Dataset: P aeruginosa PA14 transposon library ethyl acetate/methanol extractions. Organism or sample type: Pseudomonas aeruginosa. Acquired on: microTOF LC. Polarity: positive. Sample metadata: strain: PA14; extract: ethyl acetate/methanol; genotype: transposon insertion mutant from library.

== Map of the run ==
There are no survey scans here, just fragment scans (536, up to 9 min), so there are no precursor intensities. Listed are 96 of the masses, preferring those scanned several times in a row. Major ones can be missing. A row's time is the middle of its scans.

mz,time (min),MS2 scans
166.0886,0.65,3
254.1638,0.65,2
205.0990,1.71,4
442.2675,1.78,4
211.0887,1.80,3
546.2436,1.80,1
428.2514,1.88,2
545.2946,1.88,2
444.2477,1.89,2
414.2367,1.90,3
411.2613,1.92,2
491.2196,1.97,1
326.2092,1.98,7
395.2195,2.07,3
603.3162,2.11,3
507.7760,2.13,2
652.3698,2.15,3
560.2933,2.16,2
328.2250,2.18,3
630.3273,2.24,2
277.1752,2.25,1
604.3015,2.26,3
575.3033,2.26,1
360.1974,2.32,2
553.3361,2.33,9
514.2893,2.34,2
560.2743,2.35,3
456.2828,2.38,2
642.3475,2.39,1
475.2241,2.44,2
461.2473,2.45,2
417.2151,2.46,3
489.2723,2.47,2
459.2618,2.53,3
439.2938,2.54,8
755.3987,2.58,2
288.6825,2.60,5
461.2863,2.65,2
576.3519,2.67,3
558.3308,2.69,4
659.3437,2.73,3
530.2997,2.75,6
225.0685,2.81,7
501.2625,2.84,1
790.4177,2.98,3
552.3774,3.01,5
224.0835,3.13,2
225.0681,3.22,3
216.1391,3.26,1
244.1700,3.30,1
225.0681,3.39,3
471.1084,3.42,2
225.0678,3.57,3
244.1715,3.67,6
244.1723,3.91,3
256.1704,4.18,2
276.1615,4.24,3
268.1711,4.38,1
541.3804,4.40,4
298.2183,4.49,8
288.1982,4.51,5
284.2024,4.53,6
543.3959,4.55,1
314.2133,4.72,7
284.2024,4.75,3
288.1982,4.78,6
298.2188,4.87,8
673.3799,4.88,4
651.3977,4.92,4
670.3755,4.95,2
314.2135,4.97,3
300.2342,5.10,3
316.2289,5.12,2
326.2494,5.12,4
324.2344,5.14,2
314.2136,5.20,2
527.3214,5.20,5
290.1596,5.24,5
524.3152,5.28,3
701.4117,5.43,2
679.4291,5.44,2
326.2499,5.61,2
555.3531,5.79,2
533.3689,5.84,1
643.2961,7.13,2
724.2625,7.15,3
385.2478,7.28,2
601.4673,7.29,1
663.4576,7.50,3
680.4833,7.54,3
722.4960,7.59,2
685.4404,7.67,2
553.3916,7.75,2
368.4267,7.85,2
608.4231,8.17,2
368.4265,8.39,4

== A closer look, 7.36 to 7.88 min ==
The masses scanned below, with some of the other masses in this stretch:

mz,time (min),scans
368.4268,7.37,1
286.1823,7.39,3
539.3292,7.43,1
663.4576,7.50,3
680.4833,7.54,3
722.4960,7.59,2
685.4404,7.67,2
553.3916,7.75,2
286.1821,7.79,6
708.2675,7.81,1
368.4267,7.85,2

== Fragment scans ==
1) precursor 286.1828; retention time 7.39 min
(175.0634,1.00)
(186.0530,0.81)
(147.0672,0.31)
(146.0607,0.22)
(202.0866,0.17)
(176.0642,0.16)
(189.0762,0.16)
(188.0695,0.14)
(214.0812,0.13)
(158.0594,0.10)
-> Ion formula probably C18H24NO2+.
Structure candidates for C18H23NO2 [M+H]+, most likely first: 1-hydroxy-2-(non-1-en-1-yl)quinolin-4-one, CCCCCCCC=Cc1cc(=O)c2ccccc2n1O: 0.14 | none of these: 0.86
Annotated peaks: 202.0866: C12H12NO2+ (C6H12 lost) | 188.0695: C11H10NO2+ (C7H14 lost) | 186.0530: C11H8NO2+ (C7H16 lost) | 158.0594: C10H8NO+ (C8H16O lost) | 146.0607: C9H8NO+ (C9H16O lost)

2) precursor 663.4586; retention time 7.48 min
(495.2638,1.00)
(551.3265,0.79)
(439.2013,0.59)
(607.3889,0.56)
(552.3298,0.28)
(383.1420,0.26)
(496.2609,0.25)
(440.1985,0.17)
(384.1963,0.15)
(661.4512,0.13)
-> Likely formula C42H63O4P ([M+H]+, ion C42H64O4P+). A better scan would help confirm this.
Structure candidates for C42H63O4P [M+H]+, most likely first: Tris(2,4-di-tert-butylphenyl)phosphate, CC(C)(C)c1ccc(OP(=O)(Oc2ccc(C(C)(C)C)cc2C(C)(C)C)Oc2ccc(C(C)(C)C)cc2C(C)(C)C)c(C(C)(C)C)c1: 0.26 | tris(2,5-ditert-butylphenyl) phosphate, CC(C)(C)c1ccc(C(C)(C)C)c(OP(=O)(Oc2cc(C(C)(C)C)ccc2C(C)(C)C)Oc2cc(C(C)(C)C)ccc2C(C)(C)C)c1: 0.04 | tris(2,3-ditert-butylphenyl) phosphate, CC(C)(C)c1cccc(OP(=O)(Oc2cccc(C(C)(C)C)c2C(C)(C)C)Oc2cccc(C(C)(C)C)c2C(C)(C)C)c1C(C)(C)C: 0.03 | none of these: 0.67
Annotated peaks: 607.3889: C38H56O4P+ (C4H8 lost) | 551.3265: C34H48O4P+ (C8H16 lost) | 495.2638: C30H40O4P+ (C12H24 lost) | 439.2013: C26H32O4P+ | 383.1420: C22H24O4P+

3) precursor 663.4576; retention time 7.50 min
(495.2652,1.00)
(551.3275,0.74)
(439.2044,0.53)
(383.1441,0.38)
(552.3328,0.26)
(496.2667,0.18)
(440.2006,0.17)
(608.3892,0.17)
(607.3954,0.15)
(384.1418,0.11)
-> [M+H]+ of C42H63O4P, probably Tris(2,4-di-tert-butylphenyl)phosphate, CC(C)(C)c1ccc(OP(=O)(Oc2ccc(C(C)(C)C)cc2C(C)(C)C)Oc2ccc(C(C)(C)C)cc2C(C)(C)C)c(C(C)(C)C)c1. Likely class: Organic phosphoric acids and derivatives.
Structure candidates for C42H63O4P [M+H]+, most likely first: Tris(2,4-di-tert-butylphenyl)phosphate, CC(C)(C)c1ccc(OP(=O)(Oc2ccc(C(C)(C)C)cc2C(C)(C)C)Oc2ccc(C(C)(C)C)cc2C(C)(C)C)c(C(C)(C)C)c1: 0.85 | none of these: 0.15
Annotated peaks: 607.3954: C38H56O4P+ (C4H8 lost) | 551.3275: C34H48O4P+ (C8H16 lost) | 495.2652: C30H40O4P+ (C12H24 lost) | 439.2044: C26H32O4P+ | 383.1441: C22H24O4P+

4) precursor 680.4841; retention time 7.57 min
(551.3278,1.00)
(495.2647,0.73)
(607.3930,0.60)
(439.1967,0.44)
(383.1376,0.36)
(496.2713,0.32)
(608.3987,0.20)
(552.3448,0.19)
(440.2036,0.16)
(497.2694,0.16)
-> Appears at about the same time as scan 3, and together they fit one molecule, C42H63O4P, as [M+H]+ there and [M+NH4]+ here. [M+NH4]+ of C42H63O4P, probably Tris(2,4-di-tert-butylphenyl)phosphate, CC(C)(C)c1ccc(OP(=O)(Oc2ccc(C(C)(C)C)cc2C(C)(C)C)Oc2ccc(C(C)(C)C)cc2C(C)(C)C)c(C(C)(C)C)c1. Likely class: Organic phosphoric acids and derivatives.
Structure candidates for C42H63O4P [M+NH4]+, most likely first: Tris(2,4-di-tert-butylphenyl)phosphate, CC(C)(C)c1ccc(OP(=O)(Oc2ccc(C(C)(C)C)cc2C(C)(C)C)Oc2ccc(C(C)(C)C)cc2C(C)(C)C)c(C(C)(C)C)c1: 0.77 | none of these: 0.23
Annotated peaks: 607.3930: C38H56O4P+ (C4H11N lost) | 551.3278: C34H48O4P+ (C8H19N lost) | 495.2647: C30H40O4P+ (C12H27N lost) | 440.2036: C25H31NO4P+ | 383.1376: C22H24O4P+

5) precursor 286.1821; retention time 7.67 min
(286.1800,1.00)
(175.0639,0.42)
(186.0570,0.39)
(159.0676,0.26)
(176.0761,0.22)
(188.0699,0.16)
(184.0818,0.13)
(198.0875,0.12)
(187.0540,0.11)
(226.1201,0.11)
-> Ion formula probably C18H24NO2+.

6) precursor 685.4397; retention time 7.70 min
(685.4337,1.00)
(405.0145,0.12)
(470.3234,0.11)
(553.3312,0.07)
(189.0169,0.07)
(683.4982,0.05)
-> Ion formula probably C42H63NaO4P+. This ion alone may not settle the call.

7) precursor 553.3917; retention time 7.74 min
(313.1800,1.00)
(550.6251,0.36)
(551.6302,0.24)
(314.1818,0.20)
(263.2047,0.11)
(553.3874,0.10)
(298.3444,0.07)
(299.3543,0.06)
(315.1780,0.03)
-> Ion formula probably C30H58NaO5S+. A better scan would help confirm this.
Structure candidates for C30H58O5S [M+Na]+, most likely first: Didodecyl 3,3'-sulphinylbispropionate, CCCCCCCCCCCCOC(=O)CC[S+]([O-])CCC(=O)OCCCCCCCCCCCC: 0.24 | none of these: 0.76
Annotated peaks: 553.3874: C30H58NaO5S+ (precursor) | 263.2047: C14H31O2S+

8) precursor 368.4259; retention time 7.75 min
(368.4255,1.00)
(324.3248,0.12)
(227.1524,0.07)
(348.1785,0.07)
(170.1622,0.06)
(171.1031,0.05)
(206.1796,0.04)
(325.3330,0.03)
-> Ion formula probably C25H54N+. A better scan would help confirm this.

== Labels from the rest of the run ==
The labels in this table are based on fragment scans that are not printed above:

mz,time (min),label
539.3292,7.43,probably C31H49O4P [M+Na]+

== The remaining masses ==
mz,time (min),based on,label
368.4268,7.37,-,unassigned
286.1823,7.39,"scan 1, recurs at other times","tentatively C18H24NO2+ (perhaps background, or a peak's tail)"
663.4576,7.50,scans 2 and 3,"likely Tris(2,4-di-tert-butylphenyl)phosphate, C42H63O4P [M+H]+, usually a lab contaminant"
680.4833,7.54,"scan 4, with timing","probably [M+NH4]+ of the molecule that gives 663.4576 (likely Tris(2,4-di-tert-butylphenyl)phosphate), usually a lab contaminant"
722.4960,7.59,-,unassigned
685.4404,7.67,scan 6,tentatively C42H63NaO4P+
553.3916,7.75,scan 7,tentatively C30H58NaO5S+
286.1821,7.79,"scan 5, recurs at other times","tentatively C18H24NO2+ (perhaps background, or a peak's tail)"
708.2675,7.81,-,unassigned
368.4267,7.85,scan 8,tentatively C25H54N+

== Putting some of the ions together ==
- At 7.50 min, 2 masses probably come from one molecule, likely Tris(2,4-di-tert-butylphenyl)phosphate (C42H63O4P), usually a lab contaminant: 663.4576 [M+H]+ and 680.4833 [M+NH4]+.